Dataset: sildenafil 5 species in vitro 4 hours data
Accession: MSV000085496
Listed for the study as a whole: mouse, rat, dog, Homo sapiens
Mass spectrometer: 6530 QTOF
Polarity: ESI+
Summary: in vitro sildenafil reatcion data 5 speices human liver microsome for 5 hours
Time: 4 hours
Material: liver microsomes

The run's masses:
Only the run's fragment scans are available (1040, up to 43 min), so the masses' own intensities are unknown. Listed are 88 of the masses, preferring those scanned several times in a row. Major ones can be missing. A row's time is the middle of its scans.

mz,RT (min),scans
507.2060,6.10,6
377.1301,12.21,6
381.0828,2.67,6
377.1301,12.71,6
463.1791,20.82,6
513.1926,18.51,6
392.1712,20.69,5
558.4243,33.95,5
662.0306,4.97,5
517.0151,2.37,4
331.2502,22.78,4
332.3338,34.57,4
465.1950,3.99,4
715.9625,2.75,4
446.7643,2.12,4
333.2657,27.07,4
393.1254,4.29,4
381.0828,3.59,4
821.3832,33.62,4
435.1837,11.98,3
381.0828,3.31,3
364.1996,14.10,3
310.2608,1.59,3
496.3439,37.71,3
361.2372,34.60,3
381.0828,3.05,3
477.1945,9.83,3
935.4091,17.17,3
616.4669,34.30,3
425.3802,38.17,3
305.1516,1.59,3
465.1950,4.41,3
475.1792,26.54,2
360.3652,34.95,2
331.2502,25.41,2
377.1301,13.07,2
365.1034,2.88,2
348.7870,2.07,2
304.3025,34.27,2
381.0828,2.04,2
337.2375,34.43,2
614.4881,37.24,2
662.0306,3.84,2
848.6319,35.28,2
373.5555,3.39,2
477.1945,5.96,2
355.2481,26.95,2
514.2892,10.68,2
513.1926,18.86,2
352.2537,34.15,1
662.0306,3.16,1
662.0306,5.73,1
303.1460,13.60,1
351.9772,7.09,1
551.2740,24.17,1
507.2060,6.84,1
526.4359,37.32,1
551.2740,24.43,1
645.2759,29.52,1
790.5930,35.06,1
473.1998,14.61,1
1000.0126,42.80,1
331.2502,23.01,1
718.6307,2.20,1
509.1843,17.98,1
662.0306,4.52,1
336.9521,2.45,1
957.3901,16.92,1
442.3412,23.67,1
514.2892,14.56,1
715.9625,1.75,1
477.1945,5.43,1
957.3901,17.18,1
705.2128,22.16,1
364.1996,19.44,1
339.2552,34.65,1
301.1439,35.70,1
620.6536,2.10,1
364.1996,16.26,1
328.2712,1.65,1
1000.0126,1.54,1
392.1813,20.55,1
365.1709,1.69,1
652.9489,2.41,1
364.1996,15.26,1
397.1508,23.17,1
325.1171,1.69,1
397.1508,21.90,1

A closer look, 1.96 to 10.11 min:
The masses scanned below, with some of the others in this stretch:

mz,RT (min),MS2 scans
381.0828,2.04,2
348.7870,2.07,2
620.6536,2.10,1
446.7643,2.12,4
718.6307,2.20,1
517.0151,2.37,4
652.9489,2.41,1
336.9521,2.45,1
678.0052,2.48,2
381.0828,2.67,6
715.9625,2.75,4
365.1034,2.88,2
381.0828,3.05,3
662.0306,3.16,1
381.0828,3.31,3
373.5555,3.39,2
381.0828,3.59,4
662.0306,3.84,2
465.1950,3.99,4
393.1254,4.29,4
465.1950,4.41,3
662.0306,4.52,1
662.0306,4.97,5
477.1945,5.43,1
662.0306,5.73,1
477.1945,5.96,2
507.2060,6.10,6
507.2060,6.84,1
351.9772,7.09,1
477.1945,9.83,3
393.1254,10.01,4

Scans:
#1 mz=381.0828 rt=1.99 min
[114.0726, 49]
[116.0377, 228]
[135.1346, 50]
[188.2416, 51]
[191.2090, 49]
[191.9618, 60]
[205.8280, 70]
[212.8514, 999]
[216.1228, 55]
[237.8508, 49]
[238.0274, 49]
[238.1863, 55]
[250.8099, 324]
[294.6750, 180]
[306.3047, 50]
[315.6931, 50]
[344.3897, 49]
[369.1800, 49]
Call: Likely inorganic or metal-containing ion. A better scan would help confirm this.

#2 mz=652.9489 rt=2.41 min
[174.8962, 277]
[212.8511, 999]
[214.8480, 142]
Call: Likely inorganic or metal-containing ion.

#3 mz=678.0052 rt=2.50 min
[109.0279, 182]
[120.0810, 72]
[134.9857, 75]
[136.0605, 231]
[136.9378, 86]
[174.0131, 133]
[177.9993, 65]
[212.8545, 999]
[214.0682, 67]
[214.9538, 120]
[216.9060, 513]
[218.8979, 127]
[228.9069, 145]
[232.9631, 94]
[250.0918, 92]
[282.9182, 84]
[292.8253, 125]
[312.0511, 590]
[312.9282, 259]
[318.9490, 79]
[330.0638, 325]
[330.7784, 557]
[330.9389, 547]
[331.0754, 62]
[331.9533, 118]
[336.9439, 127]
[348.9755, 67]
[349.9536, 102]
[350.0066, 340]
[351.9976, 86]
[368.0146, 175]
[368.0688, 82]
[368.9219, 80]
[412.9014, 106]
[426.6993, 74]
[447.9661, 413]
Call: Likely inorganic or metal-containing ion.

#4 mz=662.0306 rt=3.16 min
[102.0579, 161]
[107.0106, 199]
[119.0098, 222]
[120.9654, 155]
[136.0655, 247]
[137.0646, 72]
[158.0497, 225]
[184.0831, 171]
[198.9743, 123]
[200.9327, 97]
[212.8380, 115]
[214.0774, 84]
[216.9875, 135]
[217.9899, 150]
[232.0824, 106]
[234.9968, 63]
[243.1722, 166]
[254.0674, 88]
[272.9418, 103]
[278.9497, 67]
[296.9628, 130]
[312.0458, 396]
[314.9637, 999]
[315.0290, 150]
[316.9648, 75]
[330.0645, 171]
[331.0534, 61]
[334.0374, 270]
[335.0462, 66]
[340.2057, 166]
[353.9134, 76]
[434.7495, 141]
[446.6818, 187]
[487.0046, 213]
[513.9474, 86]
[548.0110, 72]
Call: Best ion formula, uncertain: C15H24N5NaO17P3+.
Chance of each structure for C15H24N5O17P3 [M+Na]+:
  ADP-ribose 1''-phosphate, Nc1ncnc2c1ncn2C1OC(COP(=O)(O)OP(=O)(O)OCC2OC(OP(=O)(O)O)C(O)C2O)C(O)C1O (0.14)
  Nc1ncnc2c1ncn2C1OC(COP(=O)(O)OP(=O)(O)OCC2OC(O)C(O)C2O)C(O)C1OP(=O)(O)O (0.08)
  ADP-ribose 2'-phosphate, Nc1ncnc2c1ncn2C1OC(COP(=O)(O)OP(=O)(O)OC2OC(CO)C(O)C2O)C(O)C1OP(=O)(O)O (0.07)
  Nc1ncnc2c1ncn2C1OC(COP(=O)(O)OP(=O)(O)OCC(O)C(O)C(O)C=O)C(O)C1OP(=O)(O)O (0.04)
  Nc1ncnc2c1ncn2C1OC(COP(=O)(O)OP(=O)(O)OP(=O)(O)OCC2OC(O)C(O)C2O)C(O)C1O (0.04)
  none of these (0.63)
Peak formulas, by exact mass:
  513.9474 C12H11N3O14P3+
  216.9875 C5H7NaO6P+
  107.0106 C4H4NaO2+

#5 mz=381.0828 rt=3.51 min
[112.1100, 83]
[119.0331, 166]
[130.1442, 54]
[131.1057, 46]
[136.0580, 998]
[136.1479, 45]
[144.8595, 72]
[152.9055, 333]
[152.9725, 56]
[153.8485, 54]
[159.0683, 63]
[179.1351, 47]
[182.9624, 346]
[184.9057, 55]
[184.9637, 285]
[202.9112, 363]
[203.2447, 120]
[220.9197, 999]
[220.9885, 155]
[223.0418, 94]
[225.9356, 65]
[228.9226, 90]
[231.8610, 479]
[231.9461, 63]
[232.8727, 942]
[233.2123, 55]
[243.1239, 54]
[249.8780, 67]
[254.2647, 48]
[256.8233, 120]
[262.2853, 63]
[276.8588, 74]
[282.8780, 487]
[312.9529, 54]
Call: Likely inorganic or metal-containing ion.

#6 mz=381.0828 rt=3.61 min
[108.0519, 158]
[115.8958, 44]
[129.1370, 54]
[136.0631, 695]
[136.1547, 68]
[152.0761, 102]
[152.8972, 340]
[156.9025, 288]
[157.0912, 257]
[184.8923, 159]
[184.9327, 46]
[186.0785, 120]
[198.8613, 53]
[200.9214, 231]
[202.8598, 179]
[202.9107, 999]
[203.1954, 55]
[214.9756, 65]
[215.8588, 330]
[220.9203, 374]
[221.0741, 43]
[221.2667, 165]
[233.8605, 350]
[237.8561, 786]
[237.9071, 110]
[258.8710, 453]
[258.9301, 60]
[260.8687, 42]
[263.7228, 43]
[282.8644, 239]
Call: Likely inorganic or metal-containing ion.

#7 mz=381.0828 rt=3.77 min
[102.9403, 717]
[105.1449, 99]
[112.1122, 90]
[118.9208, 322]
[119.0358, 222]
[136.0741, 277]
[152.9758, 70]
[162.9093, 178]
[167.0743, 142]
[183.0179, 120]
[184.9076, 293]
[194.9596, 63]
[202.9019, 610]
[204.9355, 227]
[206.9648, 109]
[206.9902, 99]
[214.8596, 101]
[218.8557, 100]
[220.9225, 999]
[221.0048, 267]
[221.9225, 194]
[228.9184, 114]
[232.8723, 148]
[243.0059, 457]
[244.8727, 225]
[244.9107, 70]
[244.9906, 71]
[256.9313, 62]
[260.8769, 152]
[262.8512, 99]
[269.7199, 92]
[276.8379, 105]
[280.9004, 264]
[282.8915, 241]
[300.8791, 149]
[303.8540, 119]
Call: Likely inorganic or metal-containing ion.

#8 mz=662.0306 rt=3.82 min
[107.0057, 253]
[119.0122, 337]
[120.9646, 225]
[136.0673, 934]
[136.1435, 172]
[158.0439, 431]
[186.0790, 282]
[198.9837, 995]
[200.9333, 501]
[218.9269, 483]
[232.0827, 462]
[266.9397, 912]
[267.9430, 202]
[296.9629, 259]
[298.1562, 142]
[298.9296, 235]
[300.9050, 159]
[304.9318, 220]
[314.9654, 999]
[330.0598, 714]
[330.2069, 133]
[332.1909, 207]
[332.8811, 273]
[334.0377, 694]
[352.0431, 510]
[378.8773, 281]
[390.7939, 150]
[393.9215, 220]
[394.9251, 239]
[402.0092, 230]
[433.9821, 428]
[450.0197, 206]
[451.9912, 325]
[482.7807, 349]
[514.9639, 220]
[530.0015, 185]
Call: Best ion formula, uncertain: C15H24N5NaO17P3+. A better scan would help confirm this.
Chance of each structure for C15H24N5O17P3 [M+Na]+:
  ADP-ribose 1''-phosphate, Nc1ncnc2c1ncn2C1OC(COP(=O)(O)OP(=O)(O)OCC2OC(OP(=O)(O)O)C(O)C2O)C(O)C1O (0.08)
  ADP-ribose 2'-phosphate, Nc1ncnc2c1ncn2C1OC(COP(=O)(O)OP(=O)(O)OC2OC(CO)C(O)C2O)C(O)C1OP(=O)(O)O (0.06)
  Nc1ncnc2c1ncn2C1OC(COP(=O)(O)OP(=O)(O)OP(=O)(O)OCC2OC(O)C(O)C2O)C(O)C1O (0.04)
  Nc1ncnc2c1ncn2C1OC(COP(=O)(O)OP(=O)(O)OCC2OC(O)C(O)C2O)C(O)C1OP(=O)(O)O (0.04)
  Nc1ncnc2c1ncn2C1OC(COP(=O)(O)OP(=O)(O)OP(=O)(O)O)C(O)C1OC1OC(CO)C(O)C1O (0.03)
  none of these (0.75)
Peak formulas, by exact mass:
  378.8773 C4H2N2O13P3+

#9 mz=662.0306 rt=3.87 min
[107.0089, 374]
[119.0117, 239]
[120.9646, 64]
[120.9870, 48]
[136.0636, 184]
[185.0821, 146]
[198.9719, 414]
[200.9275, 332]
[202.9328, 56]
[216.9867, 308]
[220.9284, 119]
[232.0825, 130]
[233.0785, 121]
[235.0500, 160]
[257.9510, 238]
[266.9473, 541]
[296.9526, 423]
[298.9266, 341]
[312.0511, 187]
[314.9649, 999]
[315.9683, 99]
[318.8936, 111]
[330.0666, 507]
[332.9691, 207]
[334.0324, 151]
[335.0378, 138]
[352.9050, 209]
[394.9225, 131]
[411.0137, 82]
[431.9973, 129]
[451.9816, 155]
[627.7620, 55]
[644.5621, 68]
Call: Best ion formula, uncertain: C15H24N5NaO17P3+.
Chance of each structure for C15H24N5O17P3 [M+Na]+:
  ADP-ribose 2'-phosphate, Nc1ncnc2c1ncn2C1OC(COP(=O)(O)OP(=O)(O)OC2OC(CO)C(O)C2O)C(O)C1OP(=O)(O)O (0.18)
  ADP-ribose 1''-phosphate, Nc1ncnc2c1ncn2C1OC(COP(=O)(O)OP(=O)(O)OCC2OC(OP(=O)(O)O)C(O)C2O)C(O)C1O (0.10)
  Nc1ncnc2c1ncn2C1OC(COP(=O)(O)OP(=O)(O)OCC2OC(O)C(O)C2O)C(O)C1OP(=O)(O)O (0.05)
  Nc1ncnc2c1ncn2C1OC(COP(=O)(O)OP(=O)(O)OCC(O)C(O)C(O)C=O)C(O)C1OP(=O)(O)O (0.04)
  none of these (0.63)
Peak formulas, by exact mass:
  314.9649 C5H10NaO10P2+

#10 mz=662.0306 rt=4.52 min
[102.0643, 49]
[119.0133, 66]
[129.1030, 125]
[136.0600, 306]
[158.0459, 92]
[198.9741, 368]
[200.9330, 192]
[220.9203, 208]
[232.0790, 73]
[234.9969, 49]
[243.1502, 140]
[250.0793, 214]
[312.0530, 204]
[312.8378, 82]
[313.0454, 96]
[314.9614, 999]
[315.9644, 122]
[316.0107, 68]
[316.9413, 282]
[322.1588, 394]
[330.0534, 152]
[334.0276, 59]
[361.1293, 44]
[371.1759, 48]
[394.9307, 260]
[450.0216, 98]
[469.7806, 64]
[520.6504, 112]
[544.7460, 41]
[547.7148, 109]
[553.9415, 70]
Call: Best ion formula, uncertain: C15H24N5NaO17P3+.
Chance of each structure for C15H24N5O17P3 [M+Na]+:
  ADP-ribose 2'-phosphate, Nc1ncnc2c1ncn2C1OC(COP(=O)(O)OP(=O)(O)OC2OC(CO)C(O)C2O)C(O)C1OP(=O)(O)O (0.14)
  ADP-ribose 1''-phosphate, Nc1ncnc2c1ncn2C1OC(COP(=O)(O)OP(=O)(O)OCC2OC(OP(=O)(O)O)C(O)C2O)C(O)C1O (0.12)
  Nc1ncnc2c1ncn2C1OC(COP(=O)(O)OP(=O)(O)OCC2OC(O)C(O)C2O)C(O)C1OP(=O)(O)O (0.05)
  Nc1ncnc2c1ncn2C1OC(COP(=O)(O)OP(=O)(O)OCC(O)C(O)C(O)C=O)C(O)C1OP(=O)(O)O (0.04)
  none of these (0.65)
Peak formulas, by exact mass:
  361.1293 C13H22N4O6P+
  250.0793 C6H12N5O6+
  232.0790 C4H14N3O8+
  129.1030 C6H13N2O+

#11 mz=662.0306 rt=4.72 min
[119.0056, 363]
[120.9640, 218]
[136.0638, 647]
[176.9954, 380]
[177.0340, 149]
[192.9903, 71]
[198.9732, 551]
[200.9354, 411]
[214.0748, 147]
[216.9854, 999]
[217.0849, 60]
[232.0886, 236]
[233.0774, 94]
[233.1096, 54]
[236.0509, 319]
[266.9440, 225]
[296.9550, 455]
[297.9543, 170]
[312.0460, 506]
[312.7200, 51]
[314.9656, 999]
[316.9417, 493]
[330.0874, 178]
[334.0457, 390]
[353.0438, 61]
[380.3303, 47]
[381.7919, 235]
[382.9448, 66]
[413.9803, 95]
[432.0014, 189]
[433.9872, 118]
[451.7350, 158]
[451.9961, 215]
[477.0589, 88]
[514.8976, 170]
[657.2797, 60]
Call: Best ion formula, uncertain: C15H24N5NaO17P3+.
Chance of each structure for C15H24N5O17P3 [M+Na]+:
  ADP-ribose 1''-phosphate, Nc1ncnc2c1ncn2C1OC(COP(=O)(O)OP(=O)(O)OCC2OC(OP(=O)(O)O)C(O)C2O)C(O)C1O (0.14)
  ADP-ribose 2'-phosphate, Nc1ncnc2c1ncn2C1OC(COP(=O)(O)OP(=O)(O)OC2OC(CO)C(O)C2O)C(O)C1OP(=O)(O)O (0.10)
  Nc1ncnc2c1ncn2C1OC(COP(=O)(O)OP(=O)(O)OCC2OC(O)C(O)C2O)C(O)C1OP(=O)(O)O (0.06)
  Nc1ncnc2c1ncn2C1OC(COP(=O)(O)OP(=O)(O)OCC(O)C(O)C(O)C=O)C(O)C1OP(=O)(O)O (0.04)
  Nc1ncnc2c1ncn2C1OC(COP(=O)(O)OP(=O)(O)O)C(O)C1OP(=O)(O)OCC1OC(O)C(O)C1O (0.03)
  none of these (0.63)
Peak formulas, by exact mass:
  266.9440 C4H6NaO8P2+
  216.9854 C4HN4O7+

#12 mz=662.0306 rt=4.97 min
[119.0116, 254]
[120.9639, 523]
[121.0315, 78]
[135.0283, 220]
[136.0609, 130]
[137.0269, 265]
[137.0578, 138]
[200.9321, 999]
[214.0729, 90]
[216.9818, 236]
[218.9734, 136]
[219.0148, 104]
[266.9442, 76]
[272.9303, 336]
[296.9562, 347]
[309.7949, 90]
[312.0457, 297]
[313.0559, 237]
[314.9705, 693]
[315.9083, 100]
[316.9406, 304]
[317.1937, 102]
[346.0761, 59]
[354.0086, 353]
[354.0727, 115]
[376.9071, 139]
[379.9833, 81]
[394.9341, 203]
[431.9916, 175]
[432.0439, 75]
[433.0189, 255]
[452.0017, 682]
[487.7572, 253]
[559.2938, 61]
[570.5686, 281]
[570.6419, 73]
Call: Best ion formula, uncertain: C15H24N5NaO17P3+.
Chance of each structure for C15H24N5O17P3 [M+Na]+:
  ADP-ribose 2'-phosphate, Nc1ncnc2c1ncn2C1OC(COP(=O)(O)OP(=O)(O)OC2OC(CO)C(O)C2O)C(O)C1OP(=O)(O)O (0.10)
  ADP-ribose 1''-phosphate, Nc1ncnc2c1ncn2C1OC(COP(=O)(O)OP(=O)(O)OCC2OC(OP(=O)(O)O)C(O)C2O)C(O)C1O (0.10)
  Nc1ncnc2c1ncn2C1OC(COP(=O)(O)OP(=O)(O)OCC2OC(O)C(O)C2O)C(O)C1OP(=O)(O)O (0.07)
  Nc1ncnc2c1ncn2C1OC(COP(=O)(O)OP(=O)(O)OP(=O)(O)O)C(O)C1OC1OC(CO)C(O)C1O (0.05)
  Nc1ncnc2c1ncn2C1OC(COP(=O)(O)OP(=O)(O)OP(=O)(O)OCC2OC(O)C(O)C2O)C(O)C1O (0.04)
  none of these (0.64)
Peak formulas, by exact mass:
  266.9442 C4H6NaO8P2+
  137.0578 C6H10NaO2+

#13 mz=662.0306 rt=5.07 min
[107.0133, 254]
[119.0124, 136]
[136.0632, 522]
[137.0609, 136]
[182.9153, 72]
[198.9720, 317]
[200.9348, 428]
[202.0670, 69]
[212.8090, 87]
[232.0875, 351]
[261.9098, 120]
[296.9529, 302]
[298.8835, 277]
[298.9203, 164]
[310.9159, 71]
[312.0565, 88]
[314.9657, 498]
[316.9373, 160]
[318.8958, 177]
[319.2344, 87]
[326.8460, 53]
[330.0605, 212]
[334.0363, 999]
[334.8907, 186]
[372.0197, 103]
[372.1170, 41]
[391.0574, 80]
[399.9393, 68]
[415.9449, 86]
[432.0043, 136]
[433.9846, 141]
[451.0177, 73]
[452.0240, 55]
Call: Best ion formula, uncertain: C15H24N5NaO17P3+.
Chance of each structure for C15H24N5O17P3 [M+Na]+:
  ADP-ribose 1''-phosphate, Nc1ncnc2c1ncn2C1OC(COP(=O)(O)OP(=O)(O)OCC2OC(OP(=O)(O)O)C(O)C2O)C(O)C1O (0.14)
  ADP-ribose 2'-phosphate, Nc1ncnc2c1ncn2C1OC(COP(=O)(O)OP(=O)(O)OC2OC(CO)C(O)C2O)C(O)C1OP(=O)(O)O (0.09)
  Nc1ncnc2c1ncn2C1OC(COP(=O)(O)OP(=O)(O)OCC2OC(O)C(O)C2O)C(O)C1OP(=O)(O)O (0.08)
  Nc1ncnc2c1ncn2C1OC(COP(=O)(O)OP(=O)(O)OCC(O)C(O)C(O)C=O)C(O)C1OP(=O)(O)O (0.04)
  none of these (0.65)
Peak formulas, by exact mass:
  372.1170 C11H23N3O9P+
  137.0609 C8H9O2+

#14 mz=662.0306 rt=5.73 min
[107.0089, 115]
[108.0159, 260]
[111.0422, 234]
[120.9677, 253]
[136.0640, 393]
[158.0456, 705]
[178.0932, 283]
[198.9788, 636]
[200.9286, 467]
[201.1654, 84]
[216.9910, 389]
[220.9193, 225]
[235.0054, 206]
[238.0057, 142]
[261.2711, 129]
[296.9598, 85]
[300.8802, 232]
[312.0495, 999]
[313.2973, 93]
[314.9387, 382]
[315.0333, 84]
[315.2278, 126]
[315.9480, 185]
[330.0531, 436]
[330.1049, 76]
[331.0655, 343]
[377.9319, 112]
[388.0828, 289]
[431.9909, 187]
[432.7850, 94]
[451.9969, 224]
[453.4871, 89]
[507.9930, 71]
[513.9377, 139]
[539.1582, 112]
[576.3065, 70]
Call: Best ion formula, uncertain: C15H24N5NaO17P3+.
Chance of each structure for C15H24N5O17P3 [M+Na]+:
  ADP-ribose 2'-phosphate, Nc1ncnc2c1ncn2C1OC(COP(=O)(O)OP(=O)(O)OC2OC(CO)C(O)C2O)C(O)C1OP(=O)(O)O (0.14)
  ADP-ribose 1''-phosphate, Nc1ncnc2c1ncn2C1OC(COP(=O)(O)OP(=O)(O)OCC2OC(OP(=O)(O)O)C(O)C2O)C(O)C1O (0.10)
  Nc1ncnc2c1ncn2C1OC(COP(=O)(O)OP(=O)(O)OCC2OC(O)C(O)C2O)C(O)C1OP(=O)(O)O (0.05)
  Nc1ncnc2c1ncn2C1OC(COP(=O)(O)OP(=O)(O)OCC(O)C(O)C(O)C=O)C(O)C1OP(=O)(O)O (0.05)
  Nc1ncnc2c1ncn2C1OC(COP(=O)(O)OP(=O)(O)O)C(O)C1OP(=O)(O)OCC1OC(O)C(O)C1O (0.03)
  none of these (0.63)
Peak formulas, by exact mass:
  111.0422 C4H8NaO2+

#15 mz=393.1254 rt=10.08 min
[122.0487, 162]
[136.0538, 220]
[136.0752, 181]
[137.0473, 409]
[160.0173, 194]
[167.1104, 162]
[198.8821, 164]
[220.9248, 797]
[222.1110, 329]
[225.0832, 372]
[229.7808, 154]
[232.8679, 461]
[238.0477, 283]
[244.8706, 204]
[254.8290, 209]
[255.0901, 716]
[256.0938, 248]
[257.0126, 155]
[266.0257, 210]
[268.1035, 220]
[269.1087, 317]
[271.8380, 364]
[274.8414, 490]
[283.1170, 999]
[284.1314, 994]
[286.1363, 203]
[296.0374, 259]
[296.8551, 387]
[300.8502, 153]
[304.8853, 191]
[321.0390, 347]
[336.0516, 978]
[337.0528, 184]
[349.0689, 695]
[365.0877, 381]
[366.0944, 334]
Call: Best ion formula, uncertain: C17H21N4O5S+.

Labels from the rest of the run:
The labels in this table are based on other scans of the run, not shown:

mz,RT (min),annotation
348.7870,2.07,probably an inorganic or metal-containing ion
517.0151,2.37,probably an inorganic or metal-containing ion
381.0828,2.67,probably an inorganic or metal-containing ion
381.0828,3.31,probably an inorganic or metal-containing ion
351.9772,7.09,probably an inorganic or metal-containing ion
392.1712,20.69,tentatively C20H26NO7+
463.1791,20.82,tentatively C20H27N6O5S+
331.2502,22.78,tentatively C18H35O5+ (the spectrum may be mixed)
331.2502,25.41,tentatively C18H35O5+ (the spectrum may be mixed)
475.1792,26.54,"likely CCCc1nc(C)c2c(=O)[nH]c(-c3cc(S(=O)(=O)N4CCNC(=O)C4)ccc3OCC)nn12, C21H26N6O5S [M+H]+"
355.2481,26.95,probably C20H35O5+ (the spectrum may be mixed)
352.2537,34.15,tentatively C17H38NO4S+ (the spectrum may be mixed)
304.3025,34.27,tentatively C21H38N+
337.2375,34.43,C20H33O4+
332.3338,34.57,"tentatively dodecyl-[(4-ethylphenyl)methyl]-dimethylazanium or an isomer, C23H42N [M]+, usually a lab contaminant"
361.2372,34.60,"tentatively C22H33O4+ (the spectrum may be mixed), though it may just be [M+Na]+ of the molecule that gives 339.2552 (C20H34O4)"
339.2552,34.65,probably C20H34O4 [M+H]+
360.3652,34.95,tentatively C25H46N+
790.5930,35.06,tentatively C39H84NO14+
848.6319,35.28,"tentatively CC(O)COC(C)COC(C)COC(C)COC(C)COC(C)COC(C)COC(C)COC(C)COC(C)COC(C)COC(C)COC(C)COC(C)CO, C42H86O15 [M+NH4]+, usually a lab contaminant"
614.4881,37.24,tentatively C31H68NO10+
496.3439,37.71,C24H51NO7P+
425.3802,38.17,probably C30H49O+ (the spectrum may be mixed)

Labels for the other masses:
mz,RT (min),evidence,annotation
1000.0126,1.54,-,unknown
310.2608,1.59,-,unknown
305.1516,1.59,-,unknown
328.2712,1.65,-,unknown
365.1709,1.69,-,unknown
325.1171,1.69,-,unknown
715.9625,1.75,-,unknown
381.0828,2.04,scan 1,probably an inorganic or metal-containing ion
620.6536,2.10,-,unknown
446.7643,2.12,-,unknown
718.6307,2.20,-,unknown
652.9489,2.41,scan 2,probably an inorganic or metal-containing ion
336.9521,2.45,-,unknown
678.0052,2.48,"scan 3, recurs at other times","probably an inorganic or metal-containing ion (perhaps background, or a peak's tail)"
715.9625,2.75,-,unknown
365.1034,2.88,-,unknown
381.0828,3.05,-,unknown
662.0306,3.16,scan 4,tentatively C15H24N5NaO17P3+
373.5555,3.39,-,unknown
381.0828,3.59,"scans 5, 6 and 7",probably an inorganic or metal-containing ion
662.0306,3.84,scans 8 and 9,tentatively C15H24N5NaO17P3+
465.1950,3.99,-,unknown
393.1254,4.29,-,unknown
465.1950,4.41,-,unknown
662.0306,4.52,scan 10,tentatively C15H24N5NaO17P3+
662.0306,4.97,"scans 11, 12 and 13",tentatively C15H24N5NaO17P3+
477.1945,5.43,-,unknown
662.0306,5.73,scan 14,tentatively C15H24N5NaO17P3+
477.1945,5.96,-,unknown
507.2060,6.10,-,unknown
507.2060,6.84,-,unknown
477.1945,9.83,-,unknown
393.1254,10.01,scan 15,tentatively C17H21N4O5S+
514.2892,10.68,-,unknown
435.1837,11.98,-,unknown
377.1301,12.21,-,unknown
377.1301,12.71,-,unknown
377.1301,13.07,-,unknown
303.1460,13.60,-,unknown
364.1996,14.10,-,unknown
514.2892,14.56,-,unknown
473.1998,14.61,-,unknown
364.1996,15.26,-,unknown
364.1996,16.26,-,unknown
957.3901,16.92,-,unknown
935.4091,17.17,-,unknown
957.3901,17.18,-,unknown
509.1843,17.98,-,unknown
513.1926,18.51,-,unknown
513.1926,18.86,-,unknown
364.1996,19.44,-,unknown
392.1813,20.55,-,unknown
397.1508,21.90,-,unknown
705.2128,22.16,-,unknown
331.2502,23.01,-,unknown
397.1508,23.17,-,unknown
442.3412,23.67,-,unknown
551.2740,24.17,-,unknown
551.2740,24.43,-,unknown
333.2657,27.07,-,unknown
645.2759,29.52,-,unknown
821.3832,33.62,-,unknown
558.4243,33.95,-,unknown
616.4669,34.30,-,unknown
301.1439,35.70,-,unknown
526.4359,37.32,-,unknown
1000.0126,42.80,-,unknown